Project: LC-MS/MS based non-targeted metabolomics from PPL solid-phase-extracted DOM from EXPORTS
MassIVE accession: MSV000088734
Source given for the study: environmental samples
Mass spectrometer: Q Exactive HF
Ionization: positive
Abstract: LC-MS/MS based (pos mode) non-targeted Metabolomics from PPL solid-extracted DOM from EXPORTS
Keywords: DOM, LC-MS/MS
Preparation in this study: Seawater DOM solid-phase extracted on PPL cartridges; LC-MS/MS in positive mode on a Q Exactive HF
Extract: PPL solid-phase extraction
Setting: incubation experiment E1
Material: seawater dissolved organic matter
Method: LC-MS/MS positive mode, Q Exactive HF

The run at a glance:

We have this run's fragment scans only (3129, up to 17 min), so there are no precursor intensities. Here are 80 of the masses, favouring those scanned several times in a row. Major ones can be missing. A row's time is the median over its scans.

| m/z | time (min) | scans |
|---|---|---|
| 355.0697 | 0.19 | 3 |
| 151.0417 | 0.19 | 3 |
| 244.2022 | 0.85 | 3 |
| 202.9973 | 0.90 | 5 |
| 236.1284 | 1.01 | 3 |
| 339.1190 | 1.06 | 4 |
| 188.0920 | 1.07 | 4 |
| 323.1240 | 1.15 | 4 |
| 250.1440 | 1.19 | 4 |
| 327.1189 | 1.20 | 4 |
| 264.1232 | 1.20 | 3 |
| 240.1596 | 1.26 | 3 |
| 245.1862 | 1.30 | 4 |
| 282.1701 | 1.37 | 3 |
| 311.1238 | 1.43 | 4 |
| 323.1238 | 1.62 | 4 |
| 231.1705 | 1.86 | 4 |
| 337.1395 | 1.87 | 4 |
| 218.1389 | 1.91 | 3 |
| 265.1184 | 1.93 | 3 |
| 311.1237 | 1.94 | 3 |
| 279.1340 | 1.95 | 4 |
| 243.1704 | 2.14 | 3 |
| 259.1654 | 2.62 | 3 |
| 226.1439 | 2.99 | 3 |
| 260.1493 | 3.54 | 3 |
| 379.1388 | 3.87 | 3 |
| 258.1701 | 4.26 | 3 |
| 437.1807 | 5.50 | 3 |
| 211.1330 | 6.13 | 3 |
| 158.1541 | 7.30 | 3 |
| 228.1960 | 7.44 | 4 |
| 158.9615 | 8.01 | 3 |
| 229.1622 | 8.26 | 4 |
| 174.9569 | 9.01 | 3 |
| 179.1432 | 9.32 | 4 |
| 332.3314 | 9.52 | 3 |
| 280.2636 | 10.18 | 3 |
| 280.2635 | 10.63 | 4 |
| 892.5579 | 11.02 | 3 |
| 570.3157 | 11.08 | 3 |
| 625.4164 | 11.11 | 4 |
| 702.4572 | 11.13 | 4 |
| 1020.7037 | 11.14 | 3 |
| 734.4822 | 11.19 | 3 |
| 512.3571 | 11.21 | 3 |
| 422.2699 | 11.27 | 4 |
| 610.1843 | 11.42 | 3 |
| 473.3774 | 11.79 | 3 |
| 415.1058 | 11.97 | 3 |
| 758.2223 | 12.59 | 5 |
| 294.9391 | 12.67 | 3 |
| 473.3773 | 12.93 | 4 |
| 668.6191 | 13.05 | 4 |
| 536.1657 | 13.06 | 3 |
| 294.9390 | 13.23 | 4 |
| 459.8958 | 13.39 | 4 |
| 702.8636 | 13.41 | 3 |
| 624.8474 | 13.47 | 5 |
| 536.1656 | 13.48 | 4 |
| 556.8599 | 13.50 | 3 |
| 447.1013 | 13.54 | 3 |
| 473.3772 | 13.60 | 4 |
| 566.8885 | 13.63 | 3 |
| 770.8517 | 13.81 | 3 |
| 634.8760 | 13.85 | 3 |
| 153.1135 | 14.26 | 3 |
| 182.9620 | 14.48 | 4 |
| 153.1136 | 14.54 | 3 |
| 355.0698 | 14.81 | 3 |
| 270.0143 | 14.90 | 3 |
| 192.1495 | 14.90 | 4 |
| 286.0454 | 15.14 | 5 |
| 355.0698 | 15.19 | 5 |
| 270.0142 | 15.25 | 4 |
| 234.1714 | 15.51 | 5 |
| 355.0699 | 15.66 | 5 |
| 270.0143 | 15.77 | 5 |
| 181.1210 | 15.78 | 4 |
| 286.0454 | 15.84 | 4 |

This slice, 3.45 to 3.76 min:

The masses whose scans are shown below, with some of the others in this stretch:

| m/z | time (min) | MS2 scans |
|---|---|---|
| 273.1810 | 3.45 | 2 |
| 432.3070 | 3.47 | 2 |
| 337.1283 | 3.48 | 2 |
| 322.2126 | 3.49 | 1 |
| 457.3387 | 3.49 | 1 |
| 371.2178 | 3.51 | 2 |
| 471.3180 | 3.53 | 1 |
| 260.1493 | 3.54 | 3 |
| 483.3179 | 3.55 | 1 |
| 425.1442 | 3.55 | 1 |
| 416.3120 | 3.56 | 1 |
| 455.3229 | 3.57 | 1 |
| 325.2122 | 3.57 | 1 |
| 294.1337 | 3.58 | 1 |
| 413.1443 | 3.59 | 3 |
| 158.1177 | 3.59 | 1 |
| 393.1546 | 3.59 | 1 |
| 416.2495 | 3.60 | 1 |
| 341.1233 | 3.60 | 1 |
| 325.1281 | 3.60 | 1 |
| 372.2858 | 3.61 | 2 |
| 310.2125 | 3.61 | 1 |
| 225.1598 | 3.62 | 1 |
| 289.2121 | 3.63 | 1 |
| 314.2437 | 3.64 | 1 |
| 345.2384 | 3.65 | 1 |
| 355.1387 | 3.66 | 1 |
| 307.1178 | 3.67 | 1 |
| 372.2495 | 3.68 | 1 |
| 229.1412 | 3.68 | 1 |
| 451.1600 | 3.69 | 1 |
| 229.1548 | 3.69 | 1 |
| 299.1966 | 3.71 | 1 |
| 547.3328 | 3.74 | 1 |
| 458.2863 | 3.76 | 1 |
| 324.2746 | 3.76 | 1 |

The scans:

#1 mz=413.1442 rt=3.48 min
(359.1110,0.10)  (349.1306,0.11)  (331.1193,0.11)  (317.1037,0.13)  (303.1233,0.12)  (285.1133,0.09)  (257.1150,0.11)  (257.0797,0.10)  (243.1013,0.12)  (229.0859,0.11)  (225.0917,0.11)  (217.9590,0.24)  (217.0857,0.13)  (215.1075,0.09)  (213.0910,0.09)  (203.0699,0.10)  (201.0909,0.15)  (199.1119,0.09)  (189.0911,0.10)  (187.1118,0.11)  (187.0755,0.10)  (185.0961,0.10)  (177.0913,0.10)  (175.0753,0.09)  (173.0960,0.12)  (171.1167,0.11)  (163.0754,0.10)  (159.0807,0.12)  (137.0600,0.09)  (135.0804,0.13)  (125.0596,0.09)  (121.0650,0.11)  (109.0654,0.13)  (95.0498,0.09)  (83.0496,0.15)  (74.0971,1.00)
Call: Best ion formula, uncertain: C19H25O10+. (p = 0.78).
Fragment ions: 83.0496 = C5H7O+; 95.0498 = C6H7O+; 109.0654 = C7H9O+; 121.0650 = C8H9O+; 125.0596 = C7H9O2+; 135.0804 = C9H11O+; 137.0600 = C8H9O2+; 159.0807 = C11H11O+; 163.0754 = C10H11O2+; 171.1167 = C13H15+; 173.0960 = C12H13O+; 175.0753 = C11H11O2+; 177.0913 = C11H13O2+; 185.0961 = C13H13O+; 187.0755 = C12H11O2+; 187.1118 = C13H15O+; 189.0911 = C12H13O2+; 199.1119 = C14H15O+; 201.0909 = C13H13O2+; 213.0910 = C14H13O2+; 215.1075 = C14H15O2+; 217.0857 = C13H13O3+; 225.0917 = C15H13O2+; 229.0859 = C14H13O3+; 285.1133 = C17H17O4+; 303.1233 = C17H19O5+; 317.1037 = C17H17O6+; 331.1193 = C18H19O6+

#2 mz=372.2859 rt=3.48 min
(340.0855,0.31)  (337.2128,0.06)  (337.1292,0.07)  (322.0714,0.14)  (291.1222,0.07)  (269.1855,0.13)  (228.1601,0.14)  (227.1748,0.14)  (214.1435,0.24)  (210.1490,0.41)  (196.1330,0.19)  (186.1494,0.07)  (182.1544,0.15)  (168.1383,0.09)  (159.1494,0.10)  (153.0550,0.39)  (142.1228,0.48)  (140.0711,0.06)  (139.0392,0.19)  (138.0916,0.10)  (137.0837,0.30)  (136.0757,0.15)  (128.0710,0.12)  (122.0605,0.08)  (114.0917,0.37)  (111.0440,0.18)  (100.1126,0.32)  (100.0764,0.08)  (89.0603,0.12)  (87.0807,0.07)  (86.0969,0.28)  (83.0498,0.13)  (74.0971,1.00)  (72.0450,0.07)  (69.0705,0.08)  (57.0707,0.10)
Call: Best ion formula, uncertain: C19H38N3O4+. This spectrum alone may not be enough to confirm it. (p = 0.52).
Fragment ions: 57.0707 = C4H9+; 69.0705 = C5H9+; 72.0450 = C3H6NO+; 74.0971 = C4H12N+; 83.0498 = C5H7O+; 86.0969 = C5H12N+; 87.0807 = C5H11O+; 100.0764 = C5H10NO+; 100.1126 = C6H14N+; 111.0440 = C6H7O2+; 114.0917 = C6H12NO+; 122.0605 = C7H8NO+; 128.0710 = C6H10NO2+; 136.0757 = C8H10NO+; 137.0837 = C8H11NO+•; 138.0916 = C8H12NO+; 139.0392 = C7H7O3+; 140.0711 = C7H10NO2+; 142.1228 = C8H16NO+; 153.0550 = C8H9O3+; 159.1494 = C8H19N2O+; 168.1383 = C10H18NO+; 182.1544 = C11H20NO+; 186.1494 = C10H20NO2+; 196.1330 = C11H18NO2+; 210.1490 = C12H20NO2+; 214.1435 = C11H20NO3+; 228.1601 = C12H22NO3+

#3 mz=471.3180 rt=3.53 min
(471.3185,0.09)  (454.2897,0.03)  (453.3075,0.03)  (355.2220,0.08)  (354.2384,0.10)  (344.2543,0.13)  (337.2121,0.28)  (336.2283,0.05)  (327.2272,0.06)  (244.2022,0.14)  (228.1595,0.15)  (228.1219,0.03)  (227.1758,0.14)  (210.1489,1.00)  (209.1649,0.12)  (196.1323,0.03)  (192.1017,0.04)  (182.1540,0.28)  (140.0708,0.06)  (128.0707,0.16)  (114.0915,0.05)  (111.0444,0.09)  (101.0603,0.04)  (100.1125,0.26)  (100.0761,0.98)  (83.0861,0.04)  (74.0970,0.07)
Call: Likely formula C23H42N4O6 ([M+H]+, ion C23H43N4O6+). (p = 0.87).
Fragment ions: 74.0970 = C4H12N+; 100.0761 = C5H10NO+; 100.1125 = C6H14N+; 101.0603 = C5H9O2+; 111.0444 = C6H7O2+; 114.0915 = C6H12NO+; 128.0707 = C6H10NO2+; 140.0708 = C7H10NO2+; 182.1540 = C11H20NO+; 192.1017 = C11H14NO2+; 209.1649 = C12H21N2O+; 210.1489 = C12H20NO2+; 227.1758 = C12H23N2O2+; 228.1595 = C12H22NO3+; 244.2022 = C12H26N3O2+; 471.3185 = C23H43N4O6+ (precursor)

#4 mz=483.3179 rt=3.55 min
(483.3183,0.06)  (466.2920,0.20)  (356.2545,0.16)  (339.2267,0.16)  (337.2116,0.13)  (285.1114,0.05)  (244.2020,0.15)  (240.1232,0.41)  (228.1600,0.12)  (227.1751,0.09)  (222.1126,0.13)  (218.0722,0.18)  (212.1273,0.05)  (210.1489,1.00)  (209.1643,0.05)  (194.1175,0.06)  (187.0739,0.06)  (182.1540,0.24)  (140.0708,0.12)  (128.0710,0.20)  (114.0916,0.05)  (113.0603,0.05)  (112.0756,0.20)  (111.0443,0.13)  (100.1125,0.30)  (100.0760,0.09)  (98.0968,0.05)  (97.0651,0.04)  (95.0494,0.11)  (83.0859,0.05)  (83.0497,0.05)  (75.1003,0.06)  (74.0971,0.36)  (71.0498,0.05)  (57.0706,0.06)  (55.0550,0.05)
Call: Likely formula C24H42N4O6 ([M+H]+, ion C24H43N4O6+). (p = 0.71).
Fragment ions: 55.0550 = C4H7+; 57.0706 = C4H9+; 71.0498 = C4H7O+; 74.0971 = C4H12N+; 83.0497 = C5H7O+; 83.0859 = C6H11+; 95.0494 = C6H7O+; 97.0651 = C6H9O+; 98.0968 = C6H12N+; 100.0760 = C5H10NO+; 100.1125 = C6H14N+; 111.0443 = C6H7O2+; 112.0756 = C6H10NO+; 113.0603 = C6H9O2+; 114.0916 = C6H12NO+; 128.0710 = C6H10NO2+; 140.0708 = C7H10NO2+; 182.1540 = C11H20NO+; 194.1175 = C11H16NO2+; 210.1489 = C12H20NO2+; 218.0722 = C14H8N3+; 222.1126 = C12H16NO3+; 228.1600 = C12H22NO3+; 240.1232 = C12H18NO4+; 244.2020 = C12H26N3O2+; 356.2545 = C18H34N3O4+; 466.2920 = C24H40N3O6+; 483.3183 = C24H43N4O6+ (precursor)

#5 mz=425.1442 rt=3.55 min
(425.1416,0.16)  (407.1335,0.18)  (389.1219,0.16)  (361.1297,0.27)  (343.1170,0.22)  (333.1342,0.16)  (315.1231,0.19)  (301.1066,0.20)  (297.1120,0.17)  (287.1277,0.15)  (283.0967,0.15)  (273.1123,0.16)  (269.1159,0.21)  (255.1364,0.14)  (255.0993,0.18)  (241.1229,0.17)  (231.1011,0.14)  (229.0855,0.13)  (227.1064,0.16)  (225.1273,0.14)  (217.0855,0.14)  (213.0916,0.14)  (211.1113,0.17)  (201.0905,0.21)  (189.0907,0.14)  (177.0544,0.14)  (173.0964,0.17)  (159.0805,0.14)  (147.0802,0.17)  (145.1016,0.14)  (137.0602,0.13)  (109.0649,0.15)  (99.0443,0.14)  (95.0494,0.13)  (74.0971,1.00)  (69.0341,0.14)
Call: Likely formula C20H24O10 ([M+H]+, ion C20H25O10+). (p = 0.71).
Fragment ions: 69.0341 = C4H5O+; 95.0494 = C6H7O+; 99.0443 = C5H7O2+; 109.0649 = C7H9O+; 137.0602 = C8H9O2+; 145.1016 = C11H13+; 147.0802 = C10H11O+; 159.0805 = C11H11O+; 173.0964 = C12H13O+; 177.0544 = C10H9O3+; 189.0907 = C12H13O2+; 213.0916 = C14H13O2+; 225.1273 = C16H17O+; 241.1229 = C16H17O2+; 273.1123 = C16H17O4+; 283.0967 = C17H15O4+; 315.1231 = C18H19O5+; 333.1342 = C18H21O6+; 361.1297 = C19H21O7+; 425.1416 = C20H25O10+ (precursor)
Ranked candidates for C20H24O10 [M+H]+: Pasakbumin b, CC1=CC(=O)C(O)C2(C)C1CC1OC(=O)C(O)C3(O)C4(CO4)C(O)C4(O)OCC13C42, p=40%; not listed, p=60%

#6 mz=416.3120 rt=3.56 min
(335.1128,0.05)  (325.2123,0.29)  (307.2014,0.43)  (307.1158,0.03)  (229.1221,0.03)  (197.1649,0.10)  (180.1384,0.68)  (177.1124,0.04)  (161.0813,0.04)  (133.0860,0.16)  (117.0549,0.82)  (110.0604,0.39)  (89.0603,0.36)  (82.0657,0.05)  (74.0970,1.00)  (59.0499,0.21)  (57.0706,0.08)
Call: By mass alone: 133.0860 C6H13O3+, 117.0549 C5H9O3+, 110.0604 C6H8NO+, 89.0603 C4H9O2+, 74.0970 C4H12N+. Possible markers: 133.0860 (polyethylene glycol unit), 89.0603 (polyethylene glycol unit).

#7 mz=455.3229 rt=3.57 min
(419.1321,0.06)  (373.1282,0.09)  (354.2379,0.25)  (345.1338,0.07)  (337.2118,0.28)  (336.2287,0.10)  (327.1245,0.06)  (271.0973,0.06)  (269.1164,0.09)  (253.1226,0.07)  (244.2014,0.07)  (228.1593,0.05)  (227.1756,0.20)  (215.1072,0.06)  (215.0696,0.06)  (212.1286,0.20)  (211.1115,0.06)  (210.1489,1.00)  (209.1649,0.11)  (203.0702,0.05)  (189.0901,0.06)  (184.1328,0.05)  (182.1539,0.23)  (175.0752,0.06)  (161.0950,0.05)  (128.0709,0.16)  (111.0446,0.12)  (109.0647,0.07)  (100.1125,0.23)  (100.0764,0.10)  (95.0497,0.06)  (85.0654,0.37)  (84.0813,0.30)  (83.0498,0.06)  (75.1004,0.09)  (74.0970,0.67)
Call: Best ion formula, uncertain: C23H43N4O5+. Another ion of the same compound would help confirm this. (p = 0.66).
Fragment ions: 74.0970 = C4H12N+; 83.0498 = C5H7O+; 84.0813 = C5H10N+; 85.0654 = C5H9O+; 95.0497 = C6H7O+; 100.0764 = C5H10NO+; 100.1125 = C6H14N+; 109.0647 = C7H9O+; 111.0446 = C6H7O2+; 128.0709 = C6H10NO2+; 175.0752 = C11H11O2+; 182.1539 = C11H20NO+; 203.0702 = C12H11O3+; 209.1649 = C12H21N2O+; 210.1489 = C12H20NO2+; 212.1286 = C11H18NO3+; 215.1072 = C14H15O2+; 227.1756 = C12H23N2O2+; 228.1593 = C12H22NO3+; 336.2287 = C18H30N3O3+

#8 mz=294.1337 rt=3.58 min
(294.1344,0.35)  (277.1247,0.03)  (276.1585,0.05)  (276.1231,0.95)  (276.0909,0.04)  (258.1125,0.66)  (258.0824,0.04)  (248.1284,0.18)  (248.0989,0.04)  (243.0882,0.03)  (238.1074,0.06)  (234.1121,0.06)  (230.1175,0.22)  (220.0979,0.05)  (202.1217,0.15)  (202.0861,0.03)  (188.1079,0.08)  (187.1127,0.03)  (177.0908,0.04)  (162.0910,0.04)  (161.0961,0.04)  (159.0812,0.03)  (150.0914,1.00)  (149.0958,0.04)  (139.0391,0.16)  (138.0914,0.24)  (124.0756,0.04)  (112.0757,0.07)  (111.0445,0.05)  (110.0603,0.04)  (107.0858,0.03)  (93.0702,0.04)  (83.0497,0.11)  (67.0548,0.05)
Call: Likely formula C15H19NO5 ([M+H]+, ion C15H20NO5+). (p = 0.81).
Fragment ions: 67.0548 = C5H7+; 83.0497 = C5H7O+; 110.0603 = C6H8NO+; 111.0445 = C6H7O2+; 112.0757 = C6H10NO+; 124.0756 = C7H10NO+; 138.0914 = C8H12NO+; 139.0391 = C7H7O3+; 149.0958 = C10H13O+; 150.0914 = C9H12NO+; 188.1079 = C12H14NO+; 220.0979 = C12H14NO3+; 230.1175 = C14H16NO2+; 238.1074 = C12H16NO4+; 248.1284 = C14H18NO3+; 258.1125 = C15H16NO3+; 276.1231 = C15H18NO4+; 294.1344 = C15H20NO5+ (precursor)

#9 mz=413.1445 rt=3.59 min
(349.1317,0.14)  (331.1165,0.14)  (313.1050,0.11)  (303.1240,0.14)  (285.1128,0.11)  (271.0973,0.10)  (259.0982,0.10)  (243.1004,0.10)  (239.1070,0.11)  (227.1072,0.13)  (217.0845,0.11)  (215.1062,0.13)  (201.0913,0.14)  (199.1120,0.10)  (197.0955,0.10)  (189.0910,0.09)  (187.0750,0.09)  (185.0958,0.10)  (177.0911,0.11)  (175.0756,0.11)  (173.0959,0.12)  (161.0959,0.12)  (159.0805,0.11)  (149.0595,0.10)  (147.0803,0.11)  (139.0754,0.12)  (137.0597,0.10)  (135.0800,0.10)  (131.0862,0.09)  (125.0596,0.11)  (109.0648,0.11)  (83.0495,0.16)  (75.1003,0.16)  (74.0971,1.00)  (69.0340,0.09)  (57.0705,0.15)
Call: Best ion formula, uncertain: C19H25O10+. (p = 0.54).
Fragment ions: 57.0705 = C4H9+; 69.0340 = C4H5O+; 83.0495 = C5H7O+; 109.0648 = C7H9O+; 125.0596 = C7H9O2+; 131.0862 = C10H11+; 135.0800 = C9H11O+; 137.0597 = C8H9O2+; 139.0754 = C8H11O2+; 147.0803 = C10H11O+; 149.0595 = C9H9O2+; 159.0805 = C11H11O+; 161.0959 = C11H13O+; 173.0959 = C12H13O+; 175.0756 = C11H11O2+; 177.0911 = C11H13O2+; 185.0958 = C13H13O+; 187.0750 = C12H11O2+; 189.0910 = C12H13O2+; 199.1120 = C14H15O+; 201.0913 = C13H13O2+; 227.1072 = C15H15O2+; 239.1070 = C16H15O2+; 259.0982 = C15H15O4+; 271.0973 = C16H15O4+; 285.1128 = C17H17O4+; 303.1240 = C17H19O5+

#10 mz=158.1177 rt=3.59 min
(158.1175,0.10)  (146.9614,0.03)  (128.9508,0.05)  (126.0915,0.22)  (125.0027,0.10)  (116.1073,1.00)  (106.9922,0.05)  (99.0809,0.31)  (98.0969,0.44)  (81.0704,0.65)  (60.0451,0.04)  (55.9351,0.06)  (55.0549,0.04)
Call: Likely formula C8H15NO2 ([M+H]+, ion C8H16NO2+). (p = 0.86).
Fragment ions: 55.0549 = C4H7+; 81.0704 = C6H9+; 98.0969 = C6H12N+; 99.0809 = C6H11O+; 116.1073 = C6H14NO+; 126.0915 = C7H12NO+; 158.1175 = C8H16NO2+ (precursor)
Ranked candidates for C8H15NO2 [M+H]+: N-(6-oxohexyl)acetamide, CC(=O)NCCCCCC=O, p=34%; N-(5-oxohexyl)acetamide, CC(=O)CCCCNC(C)=O, p=6%; not listed, p=60%

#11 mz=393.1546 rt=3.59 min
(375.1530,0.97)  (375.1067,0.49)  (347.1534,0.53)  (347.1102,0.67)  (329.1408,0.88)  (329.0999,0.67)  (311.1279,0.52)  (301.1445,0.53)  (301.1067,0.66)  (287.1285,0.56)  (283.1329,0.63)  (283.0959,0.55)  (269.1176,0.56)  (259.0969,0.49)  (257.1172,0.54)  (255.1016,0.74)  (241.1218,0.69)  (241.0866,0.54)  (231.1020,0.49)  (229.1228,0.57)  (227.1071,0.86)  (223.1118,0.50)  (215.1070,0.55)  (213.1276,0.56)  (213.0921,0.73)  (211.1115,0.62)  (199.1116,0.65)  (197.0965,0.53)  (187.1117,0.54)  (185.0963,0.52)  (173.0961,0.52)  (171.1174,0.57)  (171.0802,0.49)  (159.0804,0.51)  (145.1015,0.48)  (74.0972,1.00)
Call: Likely formula C20H24O8 ([M+H]+, ion C20H25O8+). (p = 0.92).
Fragment ions: 145.1015 = C11H13+; 159.0804 = C11H11O+; 171.0802 = C12H11O+; 171.1174 = C13H15+; 173.0961 = C12H13O+; 185.0963 = C13H13O+; 187.1117 = C13H15O+; 197.0965 = C14H13O+; 199.1116 = C14H15O+; 211.1115 = C15H15O+; 213.0921 = C14H13O2+; 213.1276 = C15H17O+; 215.1070 = C14H15O2+; 223.1118 = C16H15O+; 227.1071 = C15H15O2+; 229.1228 = C15H17O2+; 231.1020 = C14H15O3+; 241.0866 = C15H13O3+; 255.1016 = C16H15O3+; 257.1172 = C16H17O3+; 259.0969 = C15H15O4+; 269.1176 = C17H17O3+; 283.1329 = C18H19O3+; 287.1285 = C17H19O4+; 301.1445 = C18H21O4+; 311.1279 = C19H19O4+

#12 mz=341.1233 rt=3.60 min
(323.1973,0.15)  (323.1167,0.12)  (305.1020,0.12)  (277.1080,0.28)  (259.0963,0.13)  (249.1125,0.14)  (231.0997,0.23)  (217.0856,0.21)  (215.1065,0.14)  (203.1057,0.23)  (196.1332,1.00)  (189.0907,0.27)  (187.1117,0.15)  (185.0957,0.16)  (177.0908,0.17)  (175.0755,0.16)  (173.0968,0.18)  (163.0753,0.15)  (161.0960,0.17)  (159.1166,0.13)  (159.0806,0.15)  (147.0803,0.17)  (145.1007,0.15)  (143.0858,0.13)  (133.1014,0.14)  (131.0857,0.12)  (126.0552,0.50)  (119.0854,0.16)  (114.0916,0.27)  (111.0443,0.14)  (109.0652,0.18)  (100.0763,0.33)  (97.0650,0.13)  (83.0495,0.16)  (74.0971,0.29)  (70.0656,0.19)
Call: Precursor loses 2 H2O to 305.1020, CH2O2 + H2O to 277.1080. By mass alone: 159.0806 C11H11O+, 143.0858 C11H11+, 133.1014 C10H13+, 131.0857 C10H11+, 126.0552 C6H8NO2+, 114.0916 C6H12NO+, 111.0443 C6H7O2+, 109.0652 C7H9O+, 100.0763 C5H10NO+, 97.0650 C6H9O+, 83.0495 C5H7O+, 74.0971 C4H12N+, 70.0656 C4H8N+. Possible markers: 70.0656 (proline immonium).

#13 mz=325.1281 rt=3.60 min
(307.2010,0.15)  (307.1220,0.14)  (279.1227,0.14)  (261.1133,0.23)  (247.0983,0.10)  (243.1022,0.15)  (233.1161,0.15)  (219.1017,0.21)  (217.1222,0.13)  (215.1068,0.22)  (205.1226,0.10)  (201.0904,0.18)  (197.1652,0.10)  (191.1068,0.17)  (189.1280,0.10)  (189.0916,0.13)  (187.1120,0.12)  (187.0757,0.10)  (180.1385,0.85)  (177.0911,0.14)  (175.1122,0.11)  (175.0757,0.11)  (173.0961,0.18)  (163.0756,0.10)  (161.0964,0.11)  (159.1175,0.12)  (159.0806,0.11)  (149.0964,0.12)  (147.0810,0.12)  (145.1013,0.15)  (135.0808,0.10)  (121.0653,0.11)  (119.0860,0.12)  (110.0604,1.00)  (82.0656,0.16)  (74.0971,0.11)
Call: Likely formula C16H20O7 ([M+H]+, ion C16H21O7+). (p = 0.89).
Fragment ions: 119.0860 = C9H11+; 121.0653 = C8H9O+; 135.0808 = C9H11O+; 145.1013 = C11H13+; 147.0810 = C10H11O+; 149.0964 = C10H13O+; 159.0806 = C11H11O+; 159.1175 = C12H15+; 161.0964 = C11H13O+; 163.0756 = C10H11O2+; 173.0961 = C12H13O+; 175.0757 = C11H11O2+; 175.1122 = C12H15O+; 177.0911 = C11H13O2+; 187.0757 = C12H11O2+; 187.1120 = C13H15O+; 189.0916 = C12H13O2+; 189.1280 = C13H17O+; 191.1068 = C12H15O2+; 205.1226 = C13H17O2+; 215.1068 = C14H15O2+; 217.1222 = C14H17O2+; 219.1017 = C13H15O3+; 243.1022 = C15H15O3+; 247.0983 = C14H15O4+; 261.1133 = C15H17O4+

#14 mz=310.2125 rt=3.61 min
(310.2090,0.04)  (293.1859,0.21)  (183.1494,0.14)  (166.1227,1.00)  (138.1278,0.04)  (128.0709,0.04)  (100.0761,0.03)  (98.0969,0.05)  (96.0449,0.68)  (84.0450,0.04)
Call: The ion is C16H28N3O3+. (p = 0.99).
Fragment ions: 84.0450 = C4H6NO+; 96.0449 = C5H6NO+; 98.0969 = C6H12N+; 166.1227 = C10H16NO+; 183.1494 = C10H19N2O+

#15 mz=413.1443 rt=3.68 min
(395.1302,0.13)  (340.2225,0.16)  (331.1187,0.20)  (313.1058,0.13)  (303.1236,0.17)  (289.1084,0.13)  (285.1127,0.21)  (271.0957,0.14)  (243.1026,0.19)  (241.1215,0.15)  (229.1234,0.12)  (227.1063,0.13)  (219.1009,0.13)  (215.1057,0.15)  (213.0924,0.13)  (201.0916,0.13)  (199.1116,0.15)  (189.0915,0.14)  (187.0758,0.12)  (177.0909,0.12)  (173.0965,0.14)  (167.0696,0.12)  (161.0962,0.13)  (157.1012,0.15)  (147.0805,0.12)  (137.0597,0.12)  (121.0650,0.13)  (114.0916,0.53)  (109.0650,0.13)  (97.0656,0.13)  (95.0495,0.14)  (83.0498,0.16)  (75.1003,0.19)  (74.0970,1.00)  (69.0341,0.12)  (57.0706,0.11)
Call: Likely formula C19H24O10 ([M+H]+, ion C19H25O10+). A better scan would help confirm this. (p = 0.79).
Fragment ions: 57.0706 = C4H9+; 69.0341 = C4H5O+; 83.0498 = C5H7O+; 95.0495 = C6H7O+; 97.0656 = C6H9O+; 109.0650 = C7H9O+; 121.0650 = C8H9O+; 137.0597 = C8H9O2+; 147.0805 = C10H11O+; 157.1012 = C12H13+; 161.0962 = C11H13O+; 173.0965 = C12H13O+; 177.0909 = C11H13O2+; 187.0758 = C12H11O2+; 189.0915 = C12H13O2+; 199.1116 = C14H15O+; 201.0916 = C13H13O2+; 213.0924 = C14H13O2+; 229.1234 = C15H17O2+; 243.1026 = C15H15O3+; 285.1127 = C17H17O4+; 289.1084 = C16H17O5+; 303.1236 = C17H19O5+; 331.1187 = C18H19O6+

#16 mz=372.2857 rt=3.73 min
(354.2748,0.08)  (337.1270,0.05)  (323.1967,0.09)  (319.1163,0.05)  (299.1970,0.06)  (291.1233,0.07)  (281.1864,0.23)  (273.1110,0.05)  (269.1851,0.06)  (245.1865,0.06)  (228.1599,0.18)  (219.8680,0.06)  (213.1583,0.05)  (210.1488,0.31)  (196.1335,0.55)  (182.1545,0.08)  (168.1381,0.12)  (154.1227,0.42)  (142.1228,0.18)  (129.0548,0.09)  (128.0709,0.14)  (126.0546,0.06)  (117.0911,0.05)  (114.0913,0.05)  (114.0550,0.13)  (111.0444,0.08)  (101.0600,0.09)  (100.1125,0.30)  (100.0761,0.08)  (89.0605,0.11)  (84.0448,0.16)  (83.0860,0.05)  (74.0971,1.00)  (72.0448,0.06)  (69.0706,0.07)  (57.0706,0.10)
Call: Best ion formula, uncertain: C19H38N3O4+. (p = 0.85).
Fragment ions: 57.0706 = C4H9+; 69.0706 = C5H9+; 72.0448 = C3H6NO+; 74.0971 = C4H12N+; 83.0860 = C6H11+; 84.0448 = C4H6NO+; 100.0761 = C5H10NO+; 100.1125 = C6H14N+; 101.0600 = C5H9O2+; 111.0444 = C6H7O2+; 114.0550 = C5H8NO2+; 114.0913 = C6H12NO+; 117.0911 = C6H13O2+; 126.0546 = C6H8NO2+; 128.0709 = C6H10NO2+; 129.0548 = C6H9O3+; 142.1228 = C8H16NO+; 154.1227 = C9H16NO+; 168.1381 = C10H18NO+; 182.1545 = C11H20NO+; 196.1335 = C11H18NO2+; 210.1488 = C12H20NO2+; 228.1599 = C12H22NO3+; 245.1865 = C12H25N2O3+; 299.1970 = C15H27N2O4+

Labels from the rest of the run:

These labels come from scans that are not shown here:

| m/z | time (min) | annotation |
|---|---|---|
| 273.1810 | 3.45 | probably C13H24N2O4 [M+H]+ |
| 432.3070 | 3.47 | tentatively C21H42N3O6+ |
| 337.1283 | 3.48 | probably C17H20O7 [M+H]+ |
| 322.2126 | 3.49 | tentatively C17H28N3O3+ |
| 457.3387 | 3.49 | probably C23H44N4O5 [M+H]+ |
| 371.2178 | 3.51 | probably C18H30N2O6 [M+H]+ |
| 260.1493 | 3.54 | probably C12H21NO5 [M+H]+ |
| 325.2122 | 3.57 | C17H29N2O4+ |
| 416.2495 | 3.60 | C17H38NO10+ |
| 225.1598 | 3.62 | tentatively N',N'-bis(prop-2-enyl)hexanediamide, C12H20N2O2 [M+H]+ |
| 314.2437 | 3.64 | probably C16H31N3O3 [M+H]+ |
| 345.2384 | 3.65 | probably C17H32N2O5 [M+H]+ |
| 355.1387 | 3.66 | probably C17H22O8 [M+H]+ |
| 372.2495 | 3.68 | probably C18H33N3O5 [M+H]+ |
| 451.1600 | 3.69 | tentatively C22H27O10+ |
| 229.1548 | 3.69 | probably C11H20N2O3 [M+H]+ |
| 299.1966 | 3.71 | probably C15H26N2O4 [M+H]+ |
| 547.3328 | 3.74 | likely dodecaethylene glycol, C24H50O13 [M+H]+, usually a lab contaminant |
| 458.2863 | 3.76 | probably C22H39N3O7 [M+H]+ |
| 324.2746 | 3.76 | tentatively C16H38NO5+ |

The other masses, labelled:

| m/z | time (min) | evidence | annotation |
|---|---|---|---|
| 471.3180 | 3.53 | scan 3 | probably C23H42N4O6 [M+H]+ |
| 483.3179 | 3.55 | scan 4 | probably C24H42N4O6 [M+H]+ |
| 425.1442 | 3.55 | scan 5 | probably C20H24O10 [M+H]+ |
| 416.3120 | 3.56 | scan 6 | no label |
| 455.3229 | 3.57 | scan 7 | tentatively C23H43N4O5+ |
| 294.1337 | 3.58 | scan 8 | probably C15H19NO5 [M+H]+ |
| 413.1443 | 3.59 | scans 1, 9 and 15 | probably C19H24O10 [M+H]+ |
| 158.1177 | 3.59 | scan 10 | probably C8H15NO2 [M+H]+ |
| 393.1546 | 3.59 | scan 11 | probably C20H24O8 [M+H]+ |
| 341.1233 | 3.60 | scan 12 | no label |
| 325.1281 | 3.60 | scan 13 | probably C16H20O7 [M+H]+ |
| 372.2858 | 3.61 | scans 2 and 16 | tentatively C19H38N3O4+ |
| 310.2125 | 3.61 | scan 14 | C16H28N3O3+ |
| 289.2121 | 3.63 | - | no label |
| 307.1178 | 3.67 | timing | probably [M+H-H2O]+ of the molecule that gives 325.1281 (C16H20O7) |
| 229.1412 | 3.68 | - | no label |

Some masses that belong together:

- At 3.60 min, 2 masses probably come from one molecule, C16H20O7: 325.1281 [M+H]+ and 307.1178 [M+H-H2O]+.